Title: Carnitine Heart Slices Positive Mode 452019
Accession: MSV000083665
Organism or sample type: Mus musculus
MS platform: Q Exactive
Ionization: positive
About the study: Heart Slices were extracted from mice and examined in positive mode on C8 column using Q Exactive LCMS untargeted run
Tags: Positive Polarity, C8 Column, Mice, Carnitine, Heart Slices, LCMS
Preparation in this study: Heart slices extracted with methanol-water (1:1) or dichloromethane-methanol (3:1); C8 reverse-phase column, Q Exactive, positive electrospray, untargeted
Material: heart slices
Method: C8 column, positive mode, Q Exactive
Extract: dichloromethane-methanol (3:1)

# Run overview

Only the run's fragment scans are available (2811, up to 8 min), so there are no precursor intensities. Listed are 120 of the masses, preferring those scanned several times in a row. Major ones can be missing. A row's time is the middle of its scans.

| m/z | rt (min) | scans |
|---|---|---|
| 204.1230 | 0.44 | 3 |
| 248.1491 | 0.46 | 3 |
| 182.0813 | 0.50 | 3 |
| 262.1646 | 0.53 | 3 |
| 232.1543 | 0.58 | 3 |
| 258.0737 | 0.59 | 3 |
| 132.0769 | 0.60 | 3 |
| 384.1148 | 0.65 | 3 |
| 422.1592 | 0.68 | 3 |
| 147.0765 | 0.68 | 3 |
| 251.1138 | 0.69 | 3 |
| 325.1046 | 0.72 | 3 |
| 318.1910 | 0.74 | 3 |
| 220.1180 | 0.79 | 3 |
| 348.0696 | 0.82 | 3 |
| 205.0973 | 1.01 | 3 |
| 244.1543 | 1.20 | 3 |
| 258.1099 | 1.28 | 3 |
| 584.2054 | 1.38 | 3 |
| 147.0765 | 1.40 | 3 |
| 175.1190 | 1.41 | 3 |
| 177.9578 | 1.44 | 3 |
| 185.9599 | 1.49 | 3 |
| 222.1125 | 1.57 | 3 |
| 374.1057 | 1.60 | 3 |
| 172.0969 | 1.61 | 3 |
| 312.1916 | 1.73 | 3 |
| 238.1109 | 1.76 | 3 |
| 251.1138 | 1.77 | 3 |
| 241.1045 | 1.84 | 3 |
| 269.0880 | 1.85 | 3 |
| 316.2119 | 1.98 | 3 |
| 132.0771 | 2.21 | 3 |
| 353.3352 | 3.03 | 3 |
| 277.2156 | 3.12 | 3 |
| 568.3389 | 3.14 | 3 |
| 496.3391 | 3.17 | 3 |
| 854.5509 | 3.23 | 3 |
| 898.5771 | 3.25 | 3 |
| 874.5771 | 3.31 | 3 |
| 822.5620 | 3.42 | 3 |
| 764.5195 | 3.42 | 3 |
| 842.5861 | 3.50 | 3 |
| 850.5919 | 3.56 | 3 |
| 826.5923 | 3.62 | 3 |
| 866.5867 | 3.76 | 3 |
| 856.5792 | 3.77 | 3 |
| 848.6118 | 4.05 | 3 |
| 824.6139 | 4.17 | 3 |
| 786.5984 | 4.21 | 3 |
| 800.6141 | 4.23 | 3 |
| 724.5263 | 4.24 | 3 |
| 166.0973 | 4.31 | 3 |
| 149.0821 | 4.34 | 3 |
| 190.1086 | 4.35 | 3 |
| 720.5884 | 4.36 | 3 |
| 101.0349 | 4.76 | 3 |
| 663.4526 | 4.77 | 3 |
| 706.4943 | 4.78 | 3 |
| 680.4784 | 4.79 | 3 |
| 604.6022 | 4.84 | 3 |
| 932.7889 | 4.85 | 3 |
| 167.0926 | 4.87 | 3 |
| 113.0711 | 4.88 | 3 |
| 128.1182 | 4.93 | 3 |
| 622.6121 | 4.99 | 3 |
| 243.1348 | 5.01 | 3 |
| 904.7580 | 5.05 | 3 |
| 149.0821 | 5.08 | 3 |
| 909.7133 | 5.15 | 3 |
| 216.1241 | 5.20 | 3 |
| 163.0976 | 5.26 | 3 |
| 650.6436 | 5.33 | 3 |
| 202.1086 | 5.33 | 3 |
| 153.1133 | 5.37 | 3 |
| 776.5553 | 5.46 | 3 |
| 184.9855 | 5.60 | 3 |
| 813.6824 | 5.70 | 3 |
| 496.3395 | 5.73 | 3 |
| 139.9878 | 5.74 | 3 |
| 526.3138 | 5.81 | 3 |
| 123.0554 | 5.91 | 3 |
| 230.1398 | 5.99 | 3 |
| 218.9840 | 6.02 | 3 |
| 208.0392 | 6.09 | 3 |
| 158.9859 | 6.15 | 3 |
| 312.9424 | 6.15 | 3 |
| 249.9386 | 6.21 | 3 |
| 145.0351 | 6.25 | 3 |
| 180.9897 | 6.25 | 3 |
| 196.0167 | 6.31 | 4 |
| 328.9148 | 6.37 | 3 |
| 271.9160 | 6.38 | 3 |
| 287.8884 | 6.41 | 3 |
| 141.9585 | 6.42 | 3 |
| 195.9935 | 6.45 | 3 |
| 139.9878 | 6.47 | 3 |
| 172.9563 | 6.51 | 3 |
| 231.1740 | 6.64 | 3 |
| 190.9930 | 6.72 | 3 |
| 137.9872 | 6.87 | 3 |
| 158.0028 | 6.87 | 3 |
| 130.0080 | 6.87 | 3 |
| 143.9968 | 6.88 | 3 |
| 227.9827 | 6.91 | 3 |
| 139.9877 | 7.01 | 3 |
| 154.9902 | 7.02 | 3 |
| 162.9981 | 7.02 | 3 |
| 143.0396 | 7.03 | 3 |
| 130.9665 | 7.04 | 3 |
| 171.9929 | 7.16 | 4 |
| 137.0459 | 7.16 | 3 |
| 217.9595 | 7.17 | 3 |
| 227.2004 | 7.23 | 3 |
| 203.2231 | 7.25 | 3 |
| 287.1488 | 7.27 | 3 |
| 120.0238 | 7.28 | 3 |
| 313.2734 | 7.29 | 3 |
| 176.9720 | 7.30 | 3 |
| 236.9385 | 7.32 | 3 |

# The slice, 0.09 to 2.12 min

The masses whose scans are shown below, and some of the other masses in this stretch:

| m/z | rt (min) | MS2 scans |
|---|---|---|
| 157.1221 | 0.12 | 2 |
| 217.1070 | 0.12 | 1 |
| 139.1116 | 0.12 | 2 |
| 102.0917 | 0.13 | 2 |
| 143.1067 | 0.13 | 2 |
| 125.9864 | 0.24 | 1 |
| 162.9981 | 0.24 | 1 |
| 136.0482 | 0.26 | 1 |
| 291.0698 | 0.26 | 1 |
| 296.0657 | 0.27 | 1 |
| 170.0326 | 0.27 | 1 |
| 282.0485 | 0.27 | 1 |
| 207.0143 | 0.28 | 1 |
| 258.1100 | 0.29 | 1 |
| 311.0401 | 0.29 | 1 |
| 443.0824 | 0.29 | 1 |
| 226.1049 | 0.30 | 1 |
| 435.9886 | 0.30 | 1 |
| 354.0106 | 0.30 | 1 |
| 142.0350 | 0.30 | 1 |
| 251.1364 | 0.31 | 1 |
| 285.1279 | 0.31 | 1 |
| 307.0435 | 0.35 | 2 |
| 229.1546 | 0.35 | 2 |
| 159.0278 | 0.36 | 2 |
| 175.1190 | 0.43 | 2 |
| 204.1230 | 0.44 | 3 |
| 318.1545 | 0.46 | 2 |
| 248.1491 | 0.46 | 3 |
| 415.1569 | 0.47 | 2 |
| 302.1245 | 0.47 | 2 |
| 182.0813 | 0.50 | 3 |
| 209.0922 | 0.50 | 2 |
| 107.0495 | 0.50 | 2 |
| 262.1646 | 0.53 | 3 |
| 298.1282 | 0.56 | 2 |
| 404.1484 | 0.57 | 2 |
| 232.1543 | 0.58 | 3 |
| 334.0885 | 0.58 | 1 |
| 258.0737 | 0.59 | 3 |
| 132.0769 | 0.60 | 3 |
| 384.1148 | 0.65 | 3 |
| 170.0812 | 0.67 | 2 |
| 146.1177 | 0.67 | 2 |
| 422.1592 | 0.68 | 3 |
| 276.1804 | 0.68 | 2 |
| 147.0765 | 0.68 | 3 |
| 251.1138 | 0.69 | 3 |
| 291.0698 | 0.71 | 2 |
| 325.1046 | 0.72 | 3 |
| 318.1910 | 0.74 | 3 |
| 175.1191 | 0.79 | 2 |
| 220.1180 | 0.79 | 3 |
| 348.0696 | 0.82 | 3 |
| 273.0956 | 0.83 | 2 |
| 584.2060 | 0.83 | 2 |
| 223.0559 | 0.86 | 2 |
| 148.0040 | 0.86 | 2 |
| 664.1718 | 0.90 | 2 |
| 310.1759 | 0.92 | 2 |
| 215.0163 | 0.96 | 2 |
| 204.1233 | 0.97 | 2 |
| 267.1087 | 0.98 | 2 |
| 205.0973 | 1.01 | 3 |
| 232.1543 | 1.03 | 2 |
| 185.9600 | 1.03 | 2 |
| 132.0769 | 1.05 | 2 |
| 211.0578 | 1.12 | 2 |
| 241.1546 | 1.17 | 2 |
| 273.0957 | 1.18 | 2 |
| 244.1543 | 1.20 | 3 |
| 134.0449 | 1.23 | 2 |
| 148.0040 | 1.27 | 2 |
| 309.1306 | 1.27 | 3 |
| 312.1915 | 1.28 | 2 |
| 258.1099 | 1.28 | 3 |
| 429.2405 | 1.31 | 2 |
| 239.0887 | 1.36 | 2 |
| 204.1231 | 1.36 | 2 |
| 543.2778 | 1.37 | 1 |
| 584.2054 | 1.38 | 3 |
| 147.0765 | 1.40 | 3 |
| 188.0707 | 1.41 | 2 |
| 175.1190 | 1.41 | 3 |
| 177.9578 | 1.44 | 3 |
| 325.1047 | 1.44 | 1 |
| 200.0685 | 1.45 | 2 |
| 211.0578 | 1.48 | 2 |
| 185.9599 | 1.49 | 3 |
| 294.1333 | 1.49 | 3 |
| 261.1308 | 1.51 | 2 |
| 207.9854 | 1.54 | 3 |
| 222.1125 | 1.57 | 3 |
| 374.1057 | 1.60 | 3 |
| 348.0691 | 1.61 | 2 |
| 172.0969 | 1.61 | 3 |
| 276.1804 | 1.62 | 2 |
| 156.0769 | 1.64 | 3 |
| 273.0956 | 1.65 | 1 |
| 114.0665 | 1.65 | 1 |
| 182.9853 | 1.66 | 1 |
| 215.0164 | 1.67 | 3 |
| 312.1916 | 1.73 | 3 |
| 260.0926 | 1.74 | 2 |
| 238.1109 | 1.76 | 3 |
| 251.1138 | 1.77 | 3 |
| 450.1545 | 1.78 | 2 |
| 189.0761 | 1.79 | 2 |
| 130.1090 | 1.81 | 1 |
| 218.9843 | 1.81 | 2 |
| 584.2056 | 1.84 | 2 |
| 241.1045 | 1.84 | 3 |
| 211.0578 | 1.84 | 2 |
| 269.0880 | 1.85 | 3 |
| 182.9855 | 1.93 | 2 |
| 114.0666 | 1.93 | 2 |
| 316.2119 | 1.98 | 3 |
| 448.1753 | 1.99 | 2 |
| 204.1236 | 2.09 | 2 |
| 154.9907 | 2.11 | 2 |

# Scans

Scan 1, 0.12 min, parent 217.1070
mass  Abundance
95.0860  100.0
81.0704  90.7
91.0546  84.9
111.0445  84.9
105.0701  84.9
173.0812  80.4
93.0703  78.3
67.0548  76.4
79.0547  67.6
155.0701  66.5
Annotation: Ion formula probably C10H17O5+. Estimated probability 0.59.
Fragment ions: m/z 67.0548 C5H7+ | m/z 79.0547 C6H7+ | m/z 81.0704 C6H9+ | m/z 91.0546 C7H7+ | m/z 93.0703 C7H9+ | m/z 95.0860 C7H11+ | m/z 105.0701 C8H9+ | m/z 111.0445 C6H7O2+ | m/z 155.0701 C8H11O3+ | m/z 173.0812 C8H13O4+

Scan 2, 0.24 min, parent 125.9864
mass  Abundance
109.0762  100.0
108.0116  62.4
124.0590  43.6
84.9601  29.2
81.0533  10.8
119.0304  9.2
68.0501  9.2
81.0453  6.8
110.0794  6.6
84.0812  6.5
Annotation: No confident match or formula.

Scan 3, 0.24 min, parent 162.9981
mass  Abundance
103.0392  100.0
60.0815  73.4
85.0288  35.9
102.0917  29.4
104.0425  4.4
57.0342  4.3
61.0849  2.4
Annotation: Reads as inorganic or metal-containing ion. This scan alone may not settle the call. Estimated probability 0.64.

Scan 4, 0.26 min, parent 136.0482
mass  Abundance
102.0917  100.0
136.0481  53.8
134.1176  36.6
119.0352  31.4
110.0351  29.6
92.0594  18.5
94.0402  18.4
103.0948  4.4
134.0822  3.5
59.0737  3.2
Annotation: Losses from the precursor: CO2 to 92.0594. Fragments with one fitting formula: 94.0402 C4H4N3+.

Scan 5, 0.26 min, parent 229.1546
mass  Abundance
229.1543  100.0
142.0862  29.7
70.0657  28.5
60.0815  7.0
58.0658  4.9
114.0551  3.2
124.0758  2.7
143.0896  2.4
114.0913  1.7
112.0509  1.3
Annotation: Tentatively Tmap, CC(C(=O)N1CCCC1C(=O)[O-])[N+](C)(C)C (C11H21N2O3, [M]+). Estimated probability 0.70.
Chance of each structure for C11H20N2O3 [M]+: Tmap, CC(C(=O)N1CCCC1C(=O)[O-])[N+](C)(C)C 0.70 | other 0.30
Fragment ions: m/z 58.0658 C3H8N+ | m/z 60.0815 C3H10N+ | m/z 70.0657 C4H8N+ | m/z 114.0551 C5H8NO2+ | m/z 114.0913 C6H12NO+ | m/z 124.0758 C7H10NO+ | m/z 142.0862 C7H12NO2+ | m/z 229.1543 C11H21N2O3+ (precursor)

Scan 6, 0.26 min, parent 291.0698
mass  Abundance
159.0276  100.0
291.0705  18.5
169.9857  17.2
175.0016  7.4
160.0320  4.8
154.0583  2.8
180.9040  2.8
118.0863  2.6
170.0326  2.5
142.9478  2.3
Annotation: Likely Inosine, O=c1nc[nH]c2c1ncn2C1OC(CO)C(O)C1O (C10H12N4O5, [M+Na]+). Estimated probability 0.74. Likely class: Purine nucleosides.
Chance of each structure for C10H12N4O5 [M+Na]+: Inosine, O=c1nc[nH]c2c1ncn2C1OC(CO)C(O)C1O 0.74 | Allopurinol riboside, OCC1OC(n2ncc3c(O)ncnc32)C(O)C1O 0.04 | other 0.22
Fragment ions: m/z 159.0276 C5H4N4NaO+ | m/z 175.0016 C7H4NaO4+ | m/z 291.0705 C10H12N4NaO5+ (precursor)

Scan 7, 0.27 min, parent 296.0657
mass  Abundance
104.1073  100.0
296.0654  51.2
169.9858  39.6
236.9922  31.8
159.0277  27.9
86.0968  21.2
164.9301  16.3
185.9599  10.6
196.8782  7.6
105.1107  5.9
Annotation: Tentatively Glycero-3-phosphocholine, C[N+](C)(C)CCOP(=O)([O-])OCC(O)CO (C8H20NO6P, [M+K]+). Another ion of the same compound would help confirm this. Estimated probability 0.55.
Fragment ions: m/z 86.0968 C5H12N+ | m/z 104.1073 C5H14NO+ | m/z 236.9922 C5H11KO6P+ | m/z 296.0654 C8H20KNO6P+ (precursor)

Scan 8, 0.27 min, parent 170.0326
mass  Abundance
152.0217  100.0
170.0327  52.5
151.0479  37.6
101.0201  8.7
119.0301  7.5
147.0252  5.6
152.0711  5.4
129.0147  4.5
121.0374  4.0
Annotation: Tentatively Creatine, CN(CC(=O)O)C(=N)N (C4H9N3O2, [M+K]+). Another ion of the same compound would help confirm this. Estimated probability 0.62.
Fragment ions: m/z 152.0217 C4H7KN3O+ | m/z 170.0327 C4H9KN3O2+ (precursor)

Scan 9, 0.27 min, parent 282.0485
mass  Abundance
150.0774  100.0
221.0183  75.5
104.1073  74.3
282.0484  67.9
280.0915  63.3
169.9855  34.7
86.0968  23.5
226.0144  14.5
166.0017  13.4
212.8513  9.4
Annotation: Unassigned.

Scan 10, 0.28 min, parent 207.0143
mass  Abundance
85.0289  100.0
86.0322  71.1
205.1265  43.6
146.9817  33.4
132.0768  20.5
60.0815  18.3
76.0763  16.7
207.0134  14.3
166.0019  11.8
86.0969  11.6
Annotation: Not annotated.

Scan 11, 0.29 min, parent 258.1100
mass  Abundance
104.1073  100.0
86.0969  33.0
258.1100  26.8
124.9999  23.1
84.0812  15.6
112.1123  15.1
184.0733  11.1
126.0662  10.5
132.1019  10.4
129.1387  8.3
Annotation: Comes out with scan 7, and together they fit one molecule, C8H20NO6P, as [M+K]+ there and [M+H]+ here. Level 3: C8H20NO6P | [M+H]+ | Glycero-3-phosphocholine or isomer | C[N+](C)(C)CCOP(=O)([O-])OCC(O)CO.
Fragment ions: m/z 86.0969 C5H12N+ | m/z 104.1073 C5H14NO+ | m/z 124.9999 C2H6O4P+ | m/z 258.1100 C8H21NO6P+ (precursor)

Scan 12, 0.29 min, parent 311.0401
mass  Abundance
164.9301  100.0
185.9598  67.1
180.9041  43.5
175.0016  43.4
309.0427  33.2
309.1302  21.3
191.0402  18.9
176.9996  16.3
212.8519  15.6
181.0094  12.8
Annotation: Unassigned.

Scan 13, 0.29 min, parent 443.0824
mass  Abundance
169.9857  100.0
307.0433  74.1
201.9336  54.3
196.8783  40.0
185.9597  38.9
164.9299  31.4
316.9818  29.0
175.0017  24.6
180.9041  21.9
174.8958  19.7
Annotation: Reads as inorganic or metal-containing ion. Estimated probability 0.80.

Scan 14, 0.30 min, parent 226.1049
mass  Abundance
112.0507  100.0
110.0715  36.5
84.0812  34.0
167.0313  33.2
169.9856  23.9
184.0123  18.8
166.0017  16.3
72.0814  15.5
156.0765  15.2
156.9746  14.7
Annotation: The ion is C9H17NNaO4+. Another ion of the same compound would help confirm this. Estimated probability 0.96.
Fragment ions: m/z 72.0814 C4H10N+ | m/z 84.0812 C5H10N+ | m/z 167.0313 C6H8NaO4+

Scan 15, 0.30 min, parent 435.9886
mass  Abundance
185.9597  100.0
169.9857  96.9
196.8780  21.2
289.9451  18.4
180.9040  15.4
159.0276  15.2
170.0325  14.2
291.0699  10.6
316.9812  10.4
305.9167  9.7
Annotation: Reads as inorganic or metal-containing ion. Estimated probability 0.80.

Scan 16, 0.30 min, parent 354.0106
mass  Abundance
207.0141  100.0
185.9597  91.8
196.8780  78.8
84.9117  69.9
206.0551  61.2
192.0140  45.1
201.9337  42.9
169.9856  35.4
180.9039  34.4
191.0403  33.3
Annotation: Reads as inorganic or metal-containing ion. Estimated probability 0.80.

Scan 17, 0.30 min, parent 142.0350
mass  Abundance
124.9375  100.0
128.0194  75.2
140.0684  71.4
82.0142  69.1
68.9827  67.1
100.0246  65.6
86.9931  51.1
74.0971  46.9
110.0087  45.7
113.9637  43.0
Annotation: Reads as inorganic or metal-containing ion. This scan alone may not settle the call. Estimated probability 0.78.

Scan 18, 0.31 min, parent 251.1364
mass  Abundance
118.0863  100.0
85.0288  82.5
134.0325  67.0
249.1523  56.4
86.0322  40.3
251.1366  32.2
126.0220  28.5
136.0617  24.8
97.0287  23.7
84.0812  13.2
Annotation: The ion is C11H20N2NaO3+. Another ion of the same compound would help confirm this. Estimated probability 0.91.
Fragment ions: m/z 84.0812 C5H10N+ | m/z 85.0288 C4H5O2+ | m/z 97.0287 C5H5O2+ | m/z 118.0863 C5H12NO2+ | m/z 251.1366 C11H20N2NaO3+ (precursor)

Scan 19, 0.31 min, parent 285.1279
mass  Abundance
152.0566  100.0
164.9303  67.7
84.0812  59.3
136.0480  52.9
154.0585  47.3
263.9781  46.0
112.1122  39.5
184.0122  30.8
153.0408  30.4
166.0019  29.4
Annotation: Appears at about the same time as scan 8, and together they fit one molecule, C4H9N3O2, as [M+K]+ there and [2M+Na]+ here. From this scan alone: Fragments with one fitting formula: 112.1122 C7H14N+, 84.0812 C5H10N+.

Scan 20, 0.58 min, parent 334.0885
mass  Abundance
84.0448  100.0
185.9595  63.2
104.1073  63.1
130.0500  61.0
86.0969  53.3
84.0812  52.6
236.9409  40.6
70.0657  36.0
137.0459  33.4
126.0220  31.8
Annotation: Formula candidates: C12H20N3O4S2+, score 0.13. Fragments with one fitting formula: 137.0459 C5H5N4O+, 130.0500 C5H8NO3+, 104.1073 C5H14NO+, 86.0969 C5H12N+, 84.0812 C5H10N+, 84.0448 C4H6NO+, 70.0657 C4H8N+.

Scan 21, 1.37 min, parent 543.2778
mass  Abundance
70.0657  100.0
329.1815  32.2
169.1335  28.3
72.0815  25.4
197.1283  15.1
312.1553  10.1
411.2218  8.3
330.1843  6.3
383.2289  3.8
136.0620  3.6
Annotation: Likely formula C23H38N6O9 ([M+H]+, ion C23H39N6O9+). Estimated probability 0.97. Likely class: Polypeptides.
Chance of each structure for C23H38N6O9 [M+H]+: CC(C)C(N)C(=O)NC(CC(=O)O)C(=O)N1CCCC1C(=O)NC(C(=O)NC(CC(N)=O)C(=O)O)C(C)C (in silico) 0.20 | other 0.80
Fragment ions: m/z 70.0657 C4H8N+ | m/z 72.0815 C4H10N+ | m/z 169.1335 C9H17N2O+ | m/z 197.1283 C10H17N2O2+ | m/z 312.1553 C14H22N3O5+ | m/z 411.2218 C14H31N6O8+

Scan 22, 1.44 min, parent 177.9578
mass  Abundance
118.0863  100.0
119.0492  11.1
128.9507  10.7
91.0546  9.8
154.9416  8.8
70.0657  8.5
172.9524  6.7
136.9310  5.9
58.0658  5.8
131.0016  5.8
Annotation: Not annotated.

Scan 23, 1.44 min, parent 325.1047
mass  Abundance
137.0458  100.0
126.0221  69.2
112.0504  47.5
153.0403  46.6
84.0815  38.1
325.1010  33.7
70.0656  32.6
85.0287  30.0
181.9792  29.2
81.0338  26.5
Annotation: Fragments with one fitting formula: 112.0504 C4H6N3O+, 85.0287 C4H5O2+, 84.0815 C5H10N+, 81.0338 C5H5O+, 70.0656 C4H8N+.

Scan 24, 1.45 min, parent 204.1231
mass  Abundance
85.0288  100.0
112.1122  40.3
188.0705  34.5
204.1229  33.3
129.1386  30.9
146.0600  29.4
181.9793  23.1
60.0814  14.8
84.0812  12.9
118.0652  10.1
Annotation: Ion formula probably C9H18NO4+. Estimated probability 0.87.
Fragment ions: m/z 60.0814 C3H10N+ | m/z 84.0812 C5H10N+ | m/z 85.0288 C4H5O2+ | m/z 112.1122 C7H14N+ | m/z 118.0652 C8H8N+ | m/z 204.1229 C9H18NO4+ (precursor)

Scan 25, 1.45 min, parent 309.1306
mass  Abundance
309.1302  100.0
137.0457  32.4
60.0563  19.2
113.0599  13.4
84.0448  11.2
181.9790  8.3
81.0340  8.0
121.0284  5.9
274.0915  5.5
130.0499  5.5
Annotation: Fragments with one fitting formula: 130.0499 C5H8NO3+, 113.0599 C6H9O2+, 84.0448 C4H6NO+, 81.0340 C5H5O+.

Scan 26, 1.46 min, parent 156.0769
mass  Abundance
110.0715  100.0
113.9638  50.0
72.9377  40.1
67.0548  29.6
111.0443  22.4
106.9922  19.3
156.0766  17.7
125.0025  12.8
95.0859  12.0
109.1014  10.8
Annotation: [M+H]+ of C6H9N3O2: histidine, NC(Cc1c[nH]cn1)C(=O)O.

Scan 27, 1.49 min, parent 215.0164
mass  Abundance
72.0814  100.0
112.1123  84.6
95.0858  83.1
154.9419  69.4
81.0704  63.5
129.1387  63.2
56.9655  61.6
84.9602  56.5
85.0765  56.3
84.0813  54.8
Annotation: Not annotated.

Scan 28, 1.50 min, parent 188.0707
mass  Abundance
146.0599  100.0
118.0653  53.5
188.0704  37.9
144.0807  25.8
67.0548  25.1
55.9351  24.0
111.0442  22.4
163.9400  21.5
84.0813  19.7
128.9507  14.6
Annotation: The ion is C11H10NO2+. Estimated probability 0.95.
Fragment ions: m/z 67.0548 C5H7+ | m/z 111.0442 C6H7O2+ | m/z 118.0653 C8H8N+ | m/z 144.0807 C10H10N+ | m/z 146.0599 C9H8NO+ | m/z 188.0704 C11H10NO2+ (precursor)

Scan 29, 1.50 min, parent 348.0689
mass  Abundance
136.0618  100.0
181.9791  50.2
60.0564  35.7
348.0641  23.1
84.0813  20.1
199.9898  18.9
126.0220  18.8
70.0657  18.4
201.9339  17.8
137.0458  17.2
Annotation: Tentatively adenosine 5'-monophosphate, Nc1ncnc2c1ncn2C1OC(COP(=O)(O)O)C(O)C1O (C10H14N5O7P, [M+H]+). Estimated probability 0.58. Likely class: Purine nucleotides. This scan alone may not settle the call.
Chance of each structure for C10H14N5O7P [M+H]+: adenosine 5'-monophosphate, Nc1ncnc2c1ncn2C1OC(COP(=O)(O)O)C(O)C1O 0.58 | 2'-Adenylic acid, Nc1ncnc2c1ncn2C1OC(CO)C(O)C1OP(=O)(O)O 0.05 | 3'-AMP, Nc1ncnc2c1ncn2C1OC(CO)C(OP(=O)(O)O)C1O 0.05 | other 0.32
Fragment ions: m/z 70.0657 C4H8N+ | m/z 84.0813 C5H10N+

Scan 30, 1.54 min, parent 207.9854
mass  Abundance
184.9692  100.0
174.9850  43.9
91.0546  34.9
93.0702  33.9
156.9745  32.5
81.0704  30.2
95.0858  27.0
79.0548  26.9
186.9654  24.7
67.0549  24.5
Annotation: Not annotated.

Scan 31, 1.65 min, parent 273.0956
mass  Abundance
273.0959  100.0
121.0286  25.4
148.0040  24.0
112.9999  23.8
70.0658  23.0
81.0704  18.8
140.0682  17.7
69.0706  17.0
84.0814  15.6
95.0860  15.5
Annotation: Fragments with one fitting formula: 95.0860 C7H11+, 84.0814 C5H10N+, 81.0704 C6H9+, 70.0658 C4H8N+, 69.0706 C5H9+.

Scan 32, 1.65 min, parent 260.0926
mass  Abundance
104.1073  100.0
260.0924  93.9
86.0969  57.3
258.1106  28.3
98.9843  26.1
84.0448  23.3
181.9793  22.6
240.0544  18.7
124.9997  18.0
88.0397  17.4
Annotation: Fragments with one fitting formula: 104.1073 C5H14NO+, 88.0397 C3H6NO2+, 84.0448 C4H6NO+.

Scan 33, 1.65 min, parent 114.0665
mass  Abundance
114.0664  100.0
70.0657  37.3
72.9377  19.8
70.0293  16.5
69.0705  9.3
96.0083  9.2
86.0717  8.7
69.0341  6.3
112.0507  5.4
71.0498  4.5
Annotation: Ion formula probably C4H8N3O+. This scan alone may not settle the call.

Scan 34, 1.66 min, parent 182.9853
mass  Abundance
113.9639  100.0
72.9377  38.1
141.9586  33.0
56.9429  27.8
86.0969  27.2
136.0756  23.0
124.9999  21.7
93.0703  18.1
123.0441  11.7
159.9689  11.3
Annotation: Reads as inorganic or metal-containing ion. Estimated probability 0.80.

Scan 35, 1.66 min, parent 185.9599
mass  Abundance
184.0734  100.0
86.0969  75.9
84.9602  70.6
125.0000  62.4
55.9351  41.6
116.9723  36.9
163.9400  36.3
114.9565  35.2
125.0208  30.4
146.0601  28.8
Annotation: Unassigned.

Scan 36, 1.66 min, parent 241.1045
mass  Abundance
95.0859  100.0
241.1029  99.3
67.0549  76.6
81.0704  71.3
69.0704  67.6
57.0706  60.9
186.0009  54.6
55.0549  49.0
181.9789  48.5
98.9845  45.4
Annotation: Fragments with one fitting formula: 95.0859 C7H11+, 81.0704 C6H9+, 69.0704 C5H9+, 67.0549 C5H7+, 57.0706 C4H9+, 55.0549 C4H7+.

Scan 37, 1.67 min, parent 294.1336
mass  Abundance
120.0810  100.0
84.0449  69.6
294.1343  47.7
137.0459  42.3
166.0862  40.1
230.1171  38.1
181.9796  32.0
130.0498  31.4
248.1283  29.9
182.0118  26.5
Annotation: Ion formula probably C15H20NO5+. Estimated probability 0.69.
Chance of each structure for C15H19NO5 [M+H]+: 6-[(1-carboxy-2-phenylethyl)amino]-6-oxohexanoic acid, O=C(O)CCCCC(=O)NC(Cc1ccccc1)C(=O)O (in silico) 0.09 | other 0.91
Fragment ions: m/z 84.0449 C4H6NO+ | m/z 120.0810 C8H10N+ | m/z 130.0498 C5H8NO3+ | m/z 166.0862 C9H12NO2+ | m/z 248.1283 C14H18NO3+ | m/z 294.1343 C15H20NO5+ (precursor)

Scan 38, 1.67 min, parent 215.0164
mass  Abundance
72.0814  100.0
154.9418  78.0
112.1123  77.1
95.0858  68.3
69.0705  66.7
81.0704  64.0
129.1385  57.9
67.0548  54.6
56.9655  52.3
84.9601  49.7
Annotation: Unassigned.

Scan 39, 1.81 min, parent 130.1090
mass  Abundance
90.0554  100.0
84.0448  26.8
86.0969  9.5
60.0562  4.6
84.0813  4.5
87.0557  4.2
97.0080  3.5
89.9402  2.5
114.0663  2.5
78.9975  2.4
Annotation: Fragments with one fitting formula: 86.0969 C5H12N+.

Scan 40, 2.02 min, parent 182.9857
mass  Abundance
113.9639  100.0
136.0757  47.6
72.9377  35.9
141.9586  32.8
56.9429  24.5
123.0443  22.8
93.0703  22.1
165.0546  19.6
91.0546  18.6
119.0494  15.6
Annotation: Probably not a sample metabolite as such: iron adduct ion, FeC5H7N2O2+. Estimated probability 0.93.

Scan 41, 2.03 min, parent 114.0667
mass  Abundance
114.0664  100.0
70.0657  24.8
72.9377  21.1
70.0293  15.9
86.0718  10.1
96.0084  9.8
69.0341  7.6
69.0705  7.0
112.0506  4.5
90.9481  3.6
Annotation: Losses from the precursor: CO to 86.0718. Fragments with one fitting formula: 112.0506 C4H6N3O+, 86.0718 C3H8N3+, 70.0657 C4H8N+, 70.0293 C3H4NO+, 69.0705 C5H9+, 69.0341 C4H5O+.

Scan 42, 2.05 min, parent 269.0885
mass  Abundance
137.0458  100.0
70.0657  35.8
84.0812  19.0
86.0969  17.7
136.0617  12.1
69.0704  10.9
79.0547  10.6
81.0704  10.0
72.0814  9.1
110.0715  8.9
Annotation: Ion formula probably C10H13N4O5+. This scan alone may not settle the call. Estimated probability 0.62.
Chance of each structure for C10H12N4O5 [M+H]+: Allopurinol riboside, OCC1OC(n2ncc3c(O)ncnc32)C(O)C1O 0.11 | other 0.89
Fragment ions: m/z 69.0704 C5H9+ | m/z 70.0657 C4H8N+ | m/z 72.0814 C4H10N+ | m/z 79.0547 C6H7+ | m/z 81.0704 C6H9+ | m/z 84.0812 C5H10N+ | m/z 110.0715 C5H8N3+ | m/z 136.0617 C4H10NO4+ | m/z 137.0458 C5H5N4O+

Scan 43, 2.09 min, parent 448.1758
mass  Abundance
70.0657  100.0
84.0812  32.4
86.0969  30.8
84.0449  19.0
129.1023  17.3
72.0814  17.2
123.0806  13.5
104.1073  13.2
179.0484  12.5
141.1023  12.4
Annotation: Ion formula probably C18H30N3O8S+. Estimated probability 0.53.
Fragment ions: m/z 70.0657 C4H8N+ | m/z 72.0814 C4H10N+ | m/z 84.0449 C4H6NO+ | m/z 84.0812 C5H10N+ | m/z 86.0969 C5H12N+ | m/z 104.1073 C5H14NO+ | m/z 123.0806 C8H11O+ | m/z 129.1023 C6H13N2O+ | m/z 141.1023 C7H13N2O+ | m/z 179.0484 C5H11N2O3S+

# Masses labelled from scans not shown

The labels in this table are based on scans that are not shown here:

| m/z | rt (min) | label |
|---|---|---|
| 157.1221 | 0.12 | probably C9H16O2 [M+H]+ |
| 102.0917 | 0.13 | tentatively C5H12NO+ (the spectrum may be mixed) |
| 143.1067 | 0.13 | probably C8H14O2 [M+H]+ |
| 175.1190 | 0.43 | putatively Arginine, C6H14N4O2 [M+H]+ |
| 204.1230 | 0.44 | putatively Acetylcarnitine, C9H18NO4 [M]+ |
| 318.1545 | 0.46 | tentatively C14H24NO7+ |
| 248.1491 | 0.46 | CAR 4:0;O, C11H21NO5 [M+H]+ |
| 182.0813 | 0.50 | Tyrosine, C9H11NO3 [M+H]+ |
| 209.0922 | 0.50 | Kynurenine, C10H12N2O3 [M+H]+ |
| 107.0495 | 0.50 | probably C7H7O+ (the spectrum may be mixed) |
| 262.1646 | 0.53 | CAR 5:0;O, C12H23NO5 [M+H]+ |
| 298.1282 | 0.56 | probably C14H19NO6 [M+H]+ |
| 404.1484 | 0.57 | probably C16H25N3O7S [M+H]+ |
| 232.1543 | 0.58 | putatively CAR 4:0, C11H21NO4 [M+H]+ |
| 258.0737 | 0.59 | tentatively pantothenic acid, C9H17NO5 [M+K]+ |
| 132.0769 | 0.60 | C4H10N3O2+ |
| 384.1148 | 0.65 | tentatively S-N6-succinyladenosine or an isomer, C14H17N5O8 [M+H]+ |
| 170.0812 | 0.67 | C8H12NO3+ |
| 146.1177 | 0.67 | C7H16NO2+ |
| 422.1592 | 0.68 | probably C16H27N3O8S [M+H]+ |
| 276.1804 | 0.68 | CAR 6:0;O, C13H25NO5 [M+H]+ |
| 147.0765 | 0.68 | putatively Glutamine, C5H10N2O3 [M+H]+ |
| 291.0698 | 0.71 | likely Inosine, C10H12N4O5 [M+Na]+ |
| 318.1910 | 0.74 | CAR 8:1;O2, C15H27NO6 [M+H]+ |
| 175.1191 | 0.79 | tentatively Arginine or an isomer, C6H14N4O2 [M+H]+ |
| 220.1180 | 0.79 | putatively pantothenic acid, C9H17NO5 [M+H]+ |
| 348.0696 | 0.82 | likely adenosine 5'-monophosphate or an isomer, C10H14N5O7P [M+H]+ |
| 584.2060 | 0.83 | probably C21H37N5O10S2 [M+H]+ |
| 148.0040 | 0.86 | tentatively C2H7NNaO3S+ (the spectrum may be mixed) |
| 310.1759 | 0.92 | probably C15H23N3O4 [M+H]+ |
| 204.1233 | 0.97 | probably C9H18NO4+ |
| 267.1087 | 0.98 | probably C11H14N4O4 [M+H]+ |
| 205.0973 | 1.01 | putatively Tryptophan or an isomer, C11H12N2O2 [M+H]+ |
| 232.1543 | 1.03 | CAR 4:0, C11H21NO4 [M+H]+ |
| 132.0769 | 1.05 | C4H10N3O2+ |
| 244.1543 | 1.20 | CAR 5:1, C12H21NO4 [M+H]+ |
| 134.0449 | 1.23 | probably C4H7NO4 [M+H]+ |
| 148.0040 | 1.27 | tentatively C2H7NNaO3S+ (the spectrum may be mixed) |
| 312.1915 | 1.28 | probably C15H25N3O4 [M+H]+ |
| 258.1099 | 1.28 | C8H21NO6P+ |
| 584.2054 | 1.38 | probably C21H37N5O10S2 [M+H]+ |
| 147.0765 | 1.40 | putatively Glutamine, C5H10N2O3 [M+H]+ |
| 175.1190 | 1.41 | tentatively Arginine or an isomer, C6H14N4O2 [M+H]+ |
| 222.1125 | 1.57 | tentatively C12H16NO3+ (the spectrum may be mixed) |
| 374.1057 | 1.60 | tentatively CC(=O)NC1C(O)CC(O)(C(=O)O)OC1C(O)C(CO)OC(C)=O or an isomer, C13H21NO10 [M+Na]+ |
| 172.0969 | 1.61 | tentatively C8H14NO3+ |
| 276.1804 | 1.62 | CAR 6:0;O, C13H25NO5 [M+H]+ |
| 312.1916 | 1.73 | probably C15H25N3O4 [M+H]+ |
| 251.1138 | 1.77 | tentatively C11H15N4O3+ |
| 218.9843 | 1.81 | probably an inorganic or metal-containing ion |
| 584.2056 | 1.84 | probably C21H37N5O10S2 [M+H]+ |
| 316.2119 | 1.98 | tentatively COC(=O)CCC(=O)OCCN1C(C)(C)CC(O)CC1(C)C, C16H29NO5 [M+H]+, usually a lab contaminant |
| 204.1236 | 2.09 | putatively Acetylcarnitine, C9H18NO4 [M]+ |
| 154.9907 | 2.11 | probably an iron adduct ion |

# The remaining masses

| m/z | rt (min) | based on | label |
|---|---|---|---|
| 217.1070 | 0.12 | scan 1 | tentatively C10H17O5+ |
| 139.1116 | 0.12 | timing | probably [M+H-H2O]+ of the molecule that gives 157.1221 (C9H16O2) |
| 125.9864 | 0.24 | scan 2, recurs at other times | no label (perhaps background, or a peak's tail) |
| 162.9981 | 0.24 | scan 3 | probably an inorganic or metal-containing ion |
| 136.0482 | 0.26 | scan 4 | no label |
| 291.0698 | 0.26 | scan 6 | likely Inosine, C10H12N4O5 [M+Na]+ |
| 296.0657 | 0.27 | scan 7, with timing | probably [M+K]+ of the molecule that gives 258.1100 (tentatively Glycero-3-phosphocholine or an isomer) |
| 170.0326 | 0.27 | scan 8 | tentatively Creatine, C4H9N3O2 [M+K]+ |
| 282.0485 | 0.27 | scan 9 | no label |
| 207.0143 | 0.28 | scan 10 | no label |
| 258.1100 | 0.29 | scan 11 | tentatively Glycero-3-phosphocholine or an isomer, C8H20NO6P [M+H]+ |
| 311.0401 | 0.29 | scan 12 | no label |
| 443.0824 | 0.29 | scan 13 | probably an inorganic or metal-containing ion |
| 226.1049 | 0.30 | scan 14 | probably C9H17NNaO4+ |
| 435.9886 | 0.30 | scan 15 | probably an inorganic or metal-containing ion |
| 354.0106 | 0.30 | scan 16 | probably an inorganic or metal-containing ion |
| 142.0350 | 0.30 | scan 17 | probably an inorganic or metal-containing ion |
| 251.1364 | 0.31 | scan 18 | probably C11H20N2NaO3+ |
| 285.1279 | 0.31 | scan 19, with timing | probably [2M+Na]+ of the molecule that gives 170.0326 (tentatively Creatine) |
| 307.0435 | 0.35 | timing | probably [M+K]+ of the molecule that gives 291.0698 (likely Inosine) |
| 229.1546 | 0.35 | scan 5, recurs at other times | tentatively Tmap, C11H21N2O3 [M]+ (perhaps background, or a peak's tail) |
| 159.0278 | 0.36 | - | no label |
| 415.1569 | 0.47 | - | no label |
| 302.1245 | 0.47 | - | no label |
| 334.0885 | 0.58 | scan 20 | no label |
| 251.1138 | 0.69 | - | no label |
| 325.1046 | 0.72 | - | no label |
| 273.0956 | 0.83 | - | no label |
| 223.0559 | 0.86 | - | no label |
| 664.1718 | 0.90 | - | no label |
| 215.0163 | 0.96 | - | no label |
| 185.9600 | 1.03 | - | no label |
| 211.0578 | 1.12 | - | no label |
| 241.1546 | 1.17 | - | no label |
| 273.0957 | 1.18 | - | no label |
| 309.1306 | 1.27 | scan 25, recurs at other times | no label (perhaps background, or a peak's tail) |
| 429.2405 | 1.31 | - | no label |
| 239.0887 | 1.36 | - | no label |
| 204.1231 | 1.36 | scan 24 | tentatively C9H18NO4+ |
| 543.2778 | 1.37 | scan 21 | probably C23H38N6O9 [M+H]+ |
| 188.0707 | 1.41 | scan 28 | C11H10NO2+ |
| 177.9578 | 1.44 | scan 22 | no label |
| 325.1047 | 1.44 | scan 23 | no label |
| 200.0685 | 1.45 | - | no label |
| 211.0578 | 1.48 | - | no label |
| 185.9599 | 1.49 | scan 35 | no label |
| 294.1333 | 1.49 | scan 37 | tentatively C15H20NO5+ |
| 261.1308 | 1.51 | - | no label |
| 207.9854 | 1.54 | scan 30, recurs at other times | no label (perhaps background, or a peak's tail) |
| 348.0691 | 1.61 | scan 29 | tentatively adenosine 5'-monophosphate, C10H14N5O7P [M+H]+ |
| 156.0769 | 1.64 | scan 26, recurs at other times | likely histidine, C6H9N3O2 [M+H]+ (perhaps background, or a peak's tail) |
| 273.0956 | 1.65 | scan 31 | no label |
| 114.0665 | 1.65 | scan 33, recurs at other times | tentatively C4H8N3O+ (perhaps background, or a peak's tail) |
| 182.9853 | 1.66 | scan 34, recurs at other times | probably an inorganic or metal-containing ion (perhaps background, or a peak's tail) |
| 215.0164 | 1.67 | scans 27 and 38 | no label |
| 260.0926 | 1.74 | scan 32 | no label |
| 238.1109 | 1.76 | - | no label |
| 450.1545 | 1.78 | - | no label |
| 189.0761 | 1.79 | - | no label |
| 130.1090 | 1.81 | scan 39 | no label |
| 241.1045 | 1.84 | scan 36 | no label |
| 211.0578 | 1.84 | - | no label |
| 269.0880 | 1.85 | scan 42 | tentatively C10H13N4O5+ |
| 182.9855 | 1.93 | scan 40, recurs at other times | probably an iron adduct ion (perhaps background, or a peak's tail) |
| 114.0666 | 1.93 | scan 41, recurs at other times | no label (perhaps background, or a peak's tail) |
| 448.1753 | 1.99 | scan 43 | tentatively C18H30N3O8S+ |

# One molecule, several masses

- At 0.12 min, 2 masses probably come from one molecule, C9H16O2: 157.1221 [M+H]+ and 139.1116 [M+H-H2O]+.
- At 0.26 min, 2 masses probably come from one molecule, likely Inosine (C10H12N4O5): 291.0698 [M+Na]+ and 307.0435 [M+K]+.
- At 0.27 min, 2 masses probably come from one molecule, tentatively Creatine (C4H9N3O2): 170.0326 [M+K]+ and 285.1279 [2M+Na]+.
- At 0.29 min, 2 masses probably come from one molecule, tentatively Glycero-3-phosphocholine or an isomer (C8H20NO6P): 258.1100 [M+H]+ and 296.0657 [M+K]+.